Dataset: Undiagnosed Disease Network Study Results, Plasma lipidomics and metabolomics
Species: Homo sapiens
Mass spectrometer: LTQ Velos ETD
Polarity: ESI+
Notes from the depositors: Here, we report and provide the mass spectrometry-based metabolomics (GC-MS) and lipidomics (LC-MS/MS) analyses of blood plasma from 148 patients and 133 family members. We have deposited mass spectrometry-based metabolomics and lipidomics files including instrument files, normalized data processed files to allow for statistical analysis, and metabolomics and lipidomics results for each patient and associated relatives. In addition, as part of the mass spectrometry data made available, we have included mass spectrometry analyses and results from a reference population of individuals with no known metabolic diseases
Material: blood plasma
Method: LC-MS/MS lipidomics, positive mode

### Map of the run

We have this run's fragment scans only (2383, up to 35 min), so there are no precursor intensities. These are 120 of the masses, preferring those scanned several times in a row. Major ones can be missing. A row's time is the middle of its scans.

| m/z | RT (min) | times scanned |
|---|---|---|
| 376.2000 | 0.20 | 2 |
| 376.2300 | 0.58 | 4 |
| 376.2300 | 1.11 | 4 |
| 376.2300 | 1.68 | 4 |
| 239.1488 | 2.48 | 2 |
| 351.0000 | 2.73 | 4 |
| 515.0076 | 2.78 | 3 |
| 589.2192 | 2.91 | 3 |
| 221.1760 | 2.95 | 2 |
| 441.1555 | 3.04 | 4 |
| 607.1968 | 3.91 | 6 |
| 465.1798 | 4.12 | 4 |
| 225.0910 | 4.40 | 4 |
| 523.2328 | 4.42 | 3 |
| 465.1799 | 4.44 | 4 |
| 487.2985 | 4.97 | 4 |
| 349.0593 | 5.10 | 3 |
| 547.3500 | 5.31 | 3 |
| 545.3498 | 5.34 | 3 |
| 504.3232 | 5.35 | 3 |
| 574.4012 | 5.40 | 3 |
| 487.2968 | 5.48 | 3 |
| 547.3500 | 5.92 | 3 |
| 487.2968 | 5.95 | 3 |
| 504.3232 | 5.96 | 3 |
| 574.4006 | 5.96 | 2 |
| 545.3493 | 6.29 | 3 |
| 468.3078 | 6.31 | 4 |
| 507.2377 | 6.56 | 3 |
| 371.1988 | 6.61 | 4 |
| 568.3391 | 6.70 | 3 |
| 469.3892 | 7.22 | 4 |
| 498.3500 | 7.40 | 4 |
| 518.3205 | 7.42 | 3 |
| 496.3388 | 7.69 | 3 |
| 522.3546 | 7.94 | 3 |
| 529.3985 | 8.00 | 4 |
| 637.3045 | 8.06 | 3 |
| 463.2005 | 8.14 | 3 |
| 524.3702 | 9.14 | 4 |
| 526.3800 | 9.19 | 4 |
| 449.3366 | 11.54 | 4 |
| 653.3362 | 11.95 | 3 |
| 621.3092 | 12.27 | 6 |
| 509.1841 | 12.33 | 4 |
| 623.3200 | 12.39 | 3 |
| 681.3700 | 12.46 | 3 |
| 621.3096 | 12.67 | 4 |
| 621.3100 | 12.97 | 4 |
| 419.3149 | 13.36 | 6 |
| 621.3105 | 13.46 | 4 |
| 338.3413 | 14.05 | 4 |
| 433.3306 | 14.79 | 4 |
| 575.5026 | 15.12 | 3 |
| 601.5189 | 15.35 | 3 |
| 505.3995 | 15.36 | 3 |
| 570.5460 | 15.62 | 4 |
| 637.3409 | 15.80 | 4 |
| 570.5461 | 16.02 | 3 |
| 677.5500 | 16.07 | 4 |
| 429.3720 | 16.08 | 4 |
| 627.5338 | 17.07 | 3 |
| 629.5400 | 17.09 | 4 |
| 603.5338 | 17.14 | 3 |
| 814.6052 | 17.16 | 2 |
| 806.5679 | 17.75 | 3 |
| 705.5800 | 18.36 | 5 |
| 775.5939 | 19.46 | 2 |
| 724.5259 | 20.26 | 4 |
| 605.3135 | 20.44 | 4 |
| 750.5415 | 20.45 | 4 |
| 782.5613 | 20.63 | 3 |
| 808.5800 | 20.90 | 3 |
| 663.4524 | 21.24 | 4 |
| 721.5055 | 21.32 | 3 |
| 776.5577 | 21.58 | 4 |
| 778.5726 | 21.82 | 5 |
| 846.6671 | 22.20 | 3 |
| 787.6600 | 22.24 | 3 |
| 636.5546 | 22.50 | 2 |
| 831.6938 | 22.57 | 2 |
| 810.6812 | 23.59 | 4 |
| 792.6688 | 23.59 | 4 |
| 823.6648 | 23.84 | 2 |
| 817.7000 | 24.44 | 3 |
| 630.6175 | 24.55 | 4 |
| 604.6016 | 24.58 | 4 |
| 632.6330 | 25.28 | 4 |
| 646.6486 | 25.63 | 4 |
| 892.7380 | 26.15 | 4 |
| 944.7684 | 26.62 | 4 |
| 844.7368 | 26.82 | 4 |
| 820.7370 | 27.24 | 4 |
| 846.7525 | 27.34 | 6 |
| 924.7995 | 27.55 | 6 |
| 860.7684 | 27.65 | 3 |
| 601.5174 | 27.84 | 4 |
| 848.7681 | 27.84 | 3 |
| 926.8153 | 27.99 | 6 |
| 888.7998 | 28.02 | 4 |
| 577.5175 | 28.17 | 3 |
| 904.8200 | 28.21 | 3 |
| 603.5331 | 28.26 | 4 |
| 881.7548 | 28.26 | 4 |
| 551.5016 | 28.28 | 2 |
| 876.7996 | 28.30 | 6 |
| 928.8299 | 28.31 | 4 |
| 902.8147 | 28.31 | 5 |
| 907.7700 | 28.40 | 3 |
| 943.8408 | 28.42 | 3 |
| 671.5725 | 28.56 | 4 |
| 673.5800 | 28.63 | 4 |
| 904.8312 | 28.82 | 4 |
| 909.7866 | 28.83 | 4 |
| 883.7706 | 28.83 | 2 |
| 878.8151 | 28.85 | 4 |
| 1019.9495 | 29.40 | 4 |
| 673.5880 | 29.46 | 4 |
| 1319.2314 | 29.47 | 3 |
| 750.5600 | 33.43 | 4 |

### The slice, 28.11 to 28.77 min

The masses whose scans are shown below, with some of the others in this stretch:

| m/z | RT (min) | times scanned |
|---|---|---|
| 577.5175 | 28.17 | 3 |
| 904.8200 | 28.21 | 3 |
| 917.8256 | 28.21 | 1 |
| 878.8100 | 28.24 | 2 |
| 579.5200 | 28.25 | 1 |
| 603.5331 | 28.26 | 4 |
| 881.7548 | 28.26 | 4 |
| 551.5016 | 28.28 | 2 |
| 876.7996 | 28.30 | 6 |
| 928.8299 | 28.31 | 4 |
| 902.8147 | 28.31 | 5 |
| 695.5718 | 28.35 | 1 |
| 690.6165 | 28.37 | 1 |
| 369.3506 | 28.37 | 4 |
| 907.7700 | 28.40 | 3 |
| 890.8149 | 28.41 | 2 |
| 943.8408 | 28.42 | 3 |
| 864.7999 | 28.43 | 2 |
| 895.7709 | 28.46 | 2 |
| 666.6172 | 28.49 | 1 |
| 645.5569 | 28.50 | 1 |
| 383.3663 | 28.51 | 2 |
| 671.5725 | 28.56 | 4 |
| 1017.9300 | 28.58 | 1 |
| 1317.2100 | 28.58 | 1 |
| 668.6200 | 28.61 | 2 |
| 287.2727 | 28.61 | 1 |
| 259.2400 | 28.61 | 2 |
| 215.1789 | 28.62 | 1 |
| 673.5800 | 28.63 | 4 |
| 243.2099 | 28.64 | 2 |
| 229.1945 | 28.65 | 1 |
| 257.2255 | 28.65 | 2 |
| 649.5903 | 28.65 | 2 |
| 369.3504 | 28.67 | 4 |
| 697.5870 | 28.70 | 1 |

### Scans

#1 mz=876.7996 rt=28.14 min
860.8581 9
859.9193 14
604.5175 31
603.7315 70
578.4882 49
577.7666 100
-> Ion formula C55H106NO6+; adduct and structure open. A better scan would help confirm this.

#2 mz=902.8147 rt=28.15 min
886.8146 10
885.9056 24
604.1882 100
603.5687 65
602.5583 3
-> Ion formula probably C57H108NO6+. Much of the strong signal is not assigned to this ion.

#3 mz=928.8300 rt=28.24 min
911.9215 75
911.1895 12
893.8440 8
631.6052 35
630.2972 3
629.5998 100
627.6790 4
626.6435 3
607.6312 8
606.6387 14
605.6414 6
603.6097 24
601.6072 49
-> Ion formula C59H110NO6+; adduct and structure open. A better scan would help confirm this.

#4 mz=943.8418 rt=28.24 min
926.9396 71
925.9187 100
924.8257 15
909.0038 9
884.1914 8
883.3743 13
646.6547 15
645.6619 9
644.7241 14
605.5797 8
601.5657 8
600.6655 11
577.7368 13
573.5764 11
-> Ion formula probably C59H111N2O6+. Another ion of the same compound would help confirm this.

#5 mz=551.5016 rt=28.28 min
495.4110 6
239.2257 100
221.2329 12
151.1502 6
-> Ion formula C35H67O4+; adduct and structure open. A better scan would help confirm this.

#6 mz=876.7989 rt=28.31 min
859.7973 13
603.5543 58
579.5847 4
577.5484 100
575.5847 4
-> Ion formula probably C55H106NO6+.

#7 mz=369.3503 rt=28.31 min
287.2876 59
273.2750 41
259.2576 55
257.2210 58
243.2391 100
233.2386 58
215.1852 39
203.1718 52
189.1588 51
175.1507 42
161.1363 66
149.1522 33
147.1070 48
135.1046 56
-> Ion formula C27H45+; adduct and structure open. A better scan would help confirm this. Much of the strong signal is not assigned to this ion.

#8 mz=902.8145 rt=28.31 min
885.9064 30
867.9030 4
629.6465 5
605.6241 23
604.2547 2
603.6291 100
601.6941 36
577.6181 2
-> Ion formula probably C57H108NO6+. (p = 0.57).
Annotated peaks:
  m/z 605.6241 C41H81O2+

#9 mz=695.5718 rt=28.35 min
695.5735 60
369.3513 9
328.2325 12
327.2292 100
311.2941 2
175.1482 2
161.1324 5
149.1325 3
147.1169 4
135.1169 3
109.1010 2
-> Likely the lipid CE 20:4 (C47H76O2, [M+Na]+). (p = 0.80).
Annotated peaks:
  m/z 147.1169 C11H15+
  m/z 161.1324 C12H17+
  m/z 327.2292 C20H32NaO2+
  m/z 369.3513 C27H45+
  m/z 695.5735 precursor

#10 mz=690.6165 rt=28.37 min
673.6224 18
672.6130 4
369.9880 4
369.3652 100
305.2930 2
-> Elutes with scan 9, and together they fit one molecule, C47H76O2, as [M+Na]+ there and [M+NH4]+ here. So this ion is probably C47H80NO2+.

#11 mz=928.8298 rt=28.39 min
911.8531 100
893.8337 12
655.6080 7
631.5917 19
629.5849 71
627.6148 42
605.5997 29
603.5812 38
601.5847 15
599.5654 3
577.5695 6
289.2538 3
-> Ion formula probably C59H110NO6+.

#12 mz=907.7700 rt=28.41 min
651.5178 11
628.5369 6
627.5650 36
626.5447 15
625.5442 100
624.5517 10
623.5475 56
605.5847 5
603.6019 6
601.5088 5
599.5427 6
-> Ion formula C57H104NaO6+; adduct and structure open. A better scan would help confirm this.

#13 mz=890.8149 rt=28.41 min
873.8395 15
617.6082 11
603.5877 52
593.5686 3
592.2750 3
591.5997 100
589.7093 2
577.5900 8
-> Ion formula C56H108NO6+; adduct and structure open. A better scan would help confirm this.

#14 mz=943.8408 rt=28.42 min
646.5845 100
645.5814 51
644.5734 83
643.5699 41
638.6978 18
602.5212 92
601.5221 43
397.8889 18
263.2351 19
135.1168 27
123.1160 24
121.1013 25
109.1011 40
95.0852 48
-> Ion formula probably C59H111N2O6+. Another ion of the same compound would help confirm this. (p = 0.80).
Annotated peaks:
  m/z 95.0852 C7H11+
  m/z 109.1011 C8H13+
  m/z 121.1013 C9H13+
  m/z 123.1160 C9H15+
  m/z 135.1168 C10H15+
  m/z 644.5734 C42H76O4+•
  m/z 645.5814 C42H77O4+

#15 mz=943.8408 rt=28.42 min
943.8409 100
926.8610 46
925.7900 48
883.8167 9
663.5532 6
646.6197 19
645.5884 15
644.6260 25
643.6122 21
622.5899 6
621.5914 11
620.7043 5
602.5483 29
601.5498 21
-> Ion formula probably C59H111N2O6+. Another ion of the same compound would help confirm this.

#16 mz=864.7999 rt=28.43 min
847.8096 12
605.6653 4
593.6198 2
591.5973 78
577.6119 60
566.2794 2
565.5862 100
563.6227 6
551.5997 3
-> Ion formula C54H106NO6+; adduct and structure open. A better scan would help confirm this.

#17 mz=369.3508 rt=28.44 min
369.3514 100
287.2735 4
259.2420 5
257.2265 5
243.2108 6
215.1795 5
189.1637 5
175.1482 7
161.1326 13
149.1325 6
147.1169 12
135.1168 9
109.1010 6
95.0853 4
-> Ion formula C27H45+; adduct and structure open. (p = 1.00). Likely class: Steroids and steroid derivatives.
Annotated peaks:
  m/z 95.0853 C7H11+
  m/z 109.1010 C8H13+
  m/z 135.1168 C10H15+
  m/z 147.1169 C11H15+
  m/z 149.1325 C11H17+
  m/z 161.1326 C12H17+
  m/z 175.1482 C13H19+
  m/z 189.1637 C14H21+
  m/z 215.1795 C16H23+
  m/z 243.2108 C18H27+
  m/z 257.2265 C19H29+
  m/z 259.2420 C19H31+
  m/z 287.2735 C21H35+ (C6H10 lost)
  m/z 369.3514 precursor

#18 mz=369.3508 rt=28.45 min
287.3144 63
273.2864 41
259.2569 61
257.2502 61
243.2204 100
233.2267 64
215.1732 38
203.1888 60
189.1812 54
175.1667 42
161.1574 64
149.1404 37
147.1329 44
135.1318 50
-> Ion formula C27H45+; adduct and structure open. A better scan would help confirm this. Much of the strong signal is not assigned to this ion.

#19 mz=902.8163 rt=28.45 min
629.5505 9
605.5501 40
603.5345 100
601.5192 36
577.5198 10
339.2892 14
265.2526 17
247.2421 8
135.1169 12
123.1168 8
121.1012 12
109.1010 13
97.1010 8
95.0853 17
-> Level 3: TG 54:3 | C57H104O6 | [M+NH4]+.
Annotated peaks:
  m/z 95.0853 C7H11+
  m/z 97.1010 C7H13+
  m/z 109.1010 C8H13+
  m/z 121.1012 C9H13+
  m/z 123.1168 C9H15+
  m/z 135.1169 C10H15+
  m/z 247.2421 C18H31+
  m/z 265.2526 C18H33O+
  m/z 339.2892 C21H39O3+
  m/z 577.5198 C37H69O4+
  m/z 601.5192 C39H69O4+
  m/z 603.5345 C39H71O4+
  m/z 605.5501 C39H73O4+
  m/z 629.5505 C41H73O4+

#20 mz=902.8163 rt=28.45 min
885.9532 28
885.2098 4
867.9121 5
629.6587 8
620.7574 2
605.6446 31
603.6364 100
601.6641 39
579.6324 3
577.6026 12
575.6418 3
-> Ion formula probably C57H108NO6+.

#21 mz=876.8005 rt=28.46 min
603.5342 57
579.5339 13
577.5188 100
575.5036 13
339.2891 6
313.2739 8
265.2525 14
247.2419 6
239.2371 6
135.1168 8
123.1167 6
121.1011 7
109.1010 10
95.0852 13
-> Level 3: TG 52:2 | C55H102O6 | [M+NH4]+.
Annotated peaks:
  m/z 95.0852 C7H11+
  m/z 109.1010 C8H13+
  m/z 121.1011 C9H13+
  m/z 123.1167 C9H15+
  m/z 135.1168 C10H15+
  m/z 239.2371 C16H31O+
  m/z 247.2419 C18H31+
  m/z 265.2525 C18H33O+
  m/z 313.2739 C19H37O3+
  m/z 339.2891 C21H39O3+
  m/z 575.5036 C37H67O4+
  m/z 577.5188 C37H69O4+
  m/z 579.5339 C37H71O4+
  m/z 603.5342 C39H71O4+

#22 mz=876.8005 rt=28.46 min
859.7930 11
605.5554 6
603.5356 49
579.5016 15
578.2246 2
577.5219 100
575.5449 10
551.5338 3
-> Level 3: TG 52:2 | C55H102O6 | [M+NH4]+.
Annotated peaks:
  m/z 603.5356 C39H71O4+

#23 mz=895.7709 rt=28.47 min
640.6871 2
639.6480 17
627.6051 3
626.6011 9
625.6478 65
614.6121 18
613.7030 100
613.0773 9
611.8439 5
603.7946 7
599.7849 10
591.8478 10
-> Ion formula C56H104NaO6+; adduct and structure open. A better scan would help confirm this.

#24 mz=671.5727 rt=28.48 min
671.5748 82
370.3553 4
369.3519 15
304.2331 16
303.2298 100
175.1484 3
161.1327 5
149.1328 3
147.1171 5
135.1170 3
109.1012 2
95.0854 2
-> A weak lead: CE 18:2, C45H76O2, [M+Na]+. (p = 0.57).
Annotated peaks:
  m/z 147.1171 C11H15+
  m/z 161.1327 C12H17+
  m/z 303.2298 C18H32NaO2+
  m/z 369.3519 C27H45+
  m/z 671.5748 precursor

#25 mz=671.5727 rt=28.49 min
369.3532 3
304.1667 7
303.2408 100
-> Ion formula C45H76NaO2+; adduct and structure open. A better scan would help confirm this. Much of the strong signal is not assigned to this ion.

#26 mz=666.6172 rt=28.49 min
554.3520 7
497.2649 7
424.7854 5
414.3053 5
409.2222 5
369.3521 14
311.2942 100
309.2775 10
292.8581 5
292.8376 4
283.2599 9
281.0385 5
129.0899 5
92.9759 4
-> Elutes with scan 24, and together they fit one molecule, C45H76O2, as [M+Na]+ there and [M+NH4]+ here. Likely the lipid CE 18:2 (C45H76O2, [M+NH4]+). A better scan would help confirm this. (p = 0.89).
Annotated peaks:
  m/z 129.0899 C7H13O2+
  m/z 309.2775 C20H37O2+
  m/z 311.2942 C20H39O2+
  m/z 369.3521 C27H45+

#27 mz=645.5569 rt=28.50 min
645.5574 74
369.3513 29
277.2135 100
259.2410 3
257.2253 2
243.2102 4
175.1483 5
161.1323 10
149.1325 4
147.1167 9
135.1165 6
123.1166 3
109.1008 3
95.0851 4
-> A weak lead: CE 16:1, C43H74O2, [M+Na]+. (p = 0.62).
Annotated peaks:
  m/z 135.1165 C10H15+
  m/z 147.1167 C11H15+
  m/z 149.1325 C11H17+
  m/z 161.1323 C12H17+
  m/z 175.1483 C13H19+
  m/z 277.2135 C16H30NaO2+
  m/z 369.3513 C27H45+
  m/z 645.5574 precursor

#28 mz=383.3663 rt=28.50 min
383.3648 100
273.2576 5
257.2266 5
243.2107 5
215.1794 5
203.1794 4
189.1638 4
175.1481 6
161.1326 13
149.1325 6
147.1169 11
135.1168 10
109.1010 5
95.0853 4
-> Ion formula C28H47+; adduct and structure open. (p = 1.00). Likely class: Steroids and steroid derivatives.
Annotated peaks:
  m/z 95.0853 C7H11+
  m/z 109.1010 C8H13+
  m/z 135.1168 C10H15+
  m/z 147.1169 C11H15+
  m/z 149.1325 C11H17+
  m/z 161.1326 C12H17+
  m/z 175.1481 C13H19+
  m/z 189.1638 C14H21+
  m/z 203.1794 C15H23+
  m/z 215.1794 C16H23+
  m/z 243.2107 C18H27+
  m/z 257.2266 C19H29+
  m/z 273.2576 C20H33+
  m/z 383.3648 precursor

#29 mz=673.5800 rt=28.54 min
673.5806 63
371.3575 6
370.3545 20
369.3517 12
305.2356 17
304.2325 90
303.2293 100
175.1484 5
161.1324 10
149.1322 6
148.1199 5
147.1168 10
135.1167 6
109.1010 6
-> Ion formula probably C45H76NaO2+. What was isolated is the M+2 isotope of that ion.

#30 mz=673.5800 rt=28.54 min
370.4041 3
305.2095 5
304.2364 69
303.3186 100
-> Ion formula C45H76NaO2+; adduct and structure open. What was isolated is the M+2 isotope of that ion.

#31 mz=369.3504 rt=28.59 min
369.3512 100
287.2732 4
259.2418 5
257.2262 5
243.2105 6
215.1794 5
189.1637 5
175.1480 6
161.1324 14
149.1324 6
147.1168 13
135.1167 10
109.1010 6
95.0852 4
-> Ion formula C27H45+; adduct and structure open. (p = 1.00). Likely class: Steroids and steroid derivatives.
Annotated peaks:
  m/z 95.0852 C7H11+
  m/z 109.1010 C8H13+
  m/z 135.1167 C10H15+
  m/z 147.1168 C11H15+
  m/z 149.1324 C11H17+
  m/z 161.1324 C12H17+
  m/z 175.1480 C13H19+
  m/z 189.1637 C14H21+
  m/z 215.1794 C16H23+
  m/z 243.2105 C18H27+
  m/z 257.2262 C19H29+
  m/z 259.2418 C19H31+
  m/z 287.2732 C21H35+ (C6H10 lost)
  m/z 369.3512 precursor

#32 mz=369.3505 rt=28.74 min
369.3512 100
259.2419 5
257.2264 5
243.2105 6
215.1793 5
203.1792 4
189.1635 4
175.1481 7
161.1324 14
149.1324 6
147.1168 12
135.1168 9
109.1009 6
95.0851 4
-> Ion formula C27H45+; adduct and structure open. (p = 1.00). Likely class: Steroids and steroid derivatives.
Annotated peaks:
  m/z 95.0851 C7H11+
  m/z 109.1009 C8H13+
  m/z 135.1168 C10H15+
  m/z 147.1168 C11H15+
  m/z 149.1324 C11H17+
  m/z 161.1324 C12H17+
  m/z 175.1481 C13H19+
  m/z 189.1635 C14H21+
  m/z 203.1792 C15H23+
  m/z 215.1793 C16H23+
  m/z 243.2105 C18H27+
  m/z 257.2264 C19H29+
  m/z 259.2419 C19H31+
  m/z 369.3512 precursor

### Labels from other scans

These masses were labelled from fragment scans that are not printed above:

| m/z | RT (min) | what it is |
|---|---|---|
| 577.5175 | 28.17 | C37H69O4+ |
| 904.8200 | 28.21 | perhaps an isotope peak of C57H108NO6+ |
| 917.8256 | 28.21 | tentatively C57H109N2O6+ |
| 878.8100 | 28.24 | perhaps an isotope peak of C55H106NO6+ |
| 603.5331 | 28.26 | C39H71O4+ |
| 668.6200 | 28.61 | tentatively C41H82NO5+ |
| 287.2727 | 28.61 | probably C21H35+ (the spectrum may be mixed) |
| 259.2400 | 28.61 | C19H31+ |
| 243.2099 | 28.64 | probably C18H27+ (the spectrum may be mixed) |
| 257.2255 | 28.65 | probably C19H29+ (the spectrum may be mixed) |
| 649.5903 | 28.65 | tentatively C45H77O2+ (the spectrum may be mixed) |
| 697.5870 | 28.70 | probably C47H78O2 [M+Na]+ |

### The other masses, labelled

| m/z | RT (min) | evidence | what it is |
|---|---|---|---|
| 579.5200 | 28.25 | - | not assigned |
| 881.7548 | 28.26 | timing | probably [M+Na]+ of the molecule that gives 876.7996 (TG 52:2) |
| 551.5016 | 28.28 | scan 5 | probably C35H67O4+ |
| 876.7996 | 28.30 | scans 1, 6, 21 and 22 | TG 52:2, C55H102O6 [M+NH4]+ |
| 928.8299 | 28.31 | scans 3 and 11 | probably C59H110NO6+ |
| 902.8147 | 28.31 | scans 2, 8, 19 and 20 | TG 54:3, C57H104O6 [M+NH4]+ |
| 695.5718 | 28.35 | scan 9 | likely CE 20:4, C47H76O2 [M+Na]+ |
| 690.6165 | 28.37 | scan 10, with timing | probably [M+NH4]+ of the molecule that gives 695.5718 (likely CE 20:4) |
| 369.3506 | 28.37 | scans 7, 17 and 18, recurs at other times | probably C27H45+ (the spectrum may be mixed) (perhaps background, or a peak's tail) |
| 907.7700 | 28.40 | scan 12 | probably C57H104NaO6+ |
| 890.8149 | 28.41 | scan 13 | probably C56H108NO6+ |
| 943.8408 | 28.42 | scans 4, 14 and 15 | tentatively C59H111N2O6+ |
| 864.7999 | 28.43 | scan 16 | probably C54H106NO6+ |
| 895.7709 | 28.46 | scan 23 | probably C56H104NaO6+ |
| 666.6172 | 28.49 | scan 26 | likely CE 18:2, C45H76O2 [M+NH4]+ |
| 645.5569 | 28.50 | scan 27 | tentatively CE 16:1, C43H74O2 [M+Na]+ |
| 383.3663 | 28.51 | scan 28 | C28H47+ |
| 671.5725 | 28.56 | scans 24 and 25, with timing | probably [M+Na]+ of the molecule that gives 666.6172 (likely CE 18:2) |
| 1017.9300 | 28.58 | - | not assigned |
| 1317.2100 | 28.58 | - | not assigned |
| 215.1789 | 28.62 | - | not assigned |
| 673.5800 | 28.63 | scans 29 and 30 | perhaps an isotope peak of C45H76NaO2+ |
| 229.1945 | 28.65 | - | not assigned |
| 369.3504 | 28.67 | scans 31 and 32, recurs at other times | C27H45+ (perhaps background, or a peak's tail) |

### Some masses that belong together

- At 28.30 min, 2 masses probably come from one molecule, TG 52:2 (C55H102O6): 876.7996 [M+NH4]+ and 881.7548 [M+Na]+.
- At 28.35 min, 2 masses probably come from one molecule, likely CE 20:4 (C47H76O2): 695.5718 [M+Na]+ and 690.6165 [M+NH4]+.
- At 28.49 min, 2 masses probably come from one molecule, likely CE 18:2 (C45H76O2): 666.6172 [M+NH4]+ and 671.5725 [M+Na]+.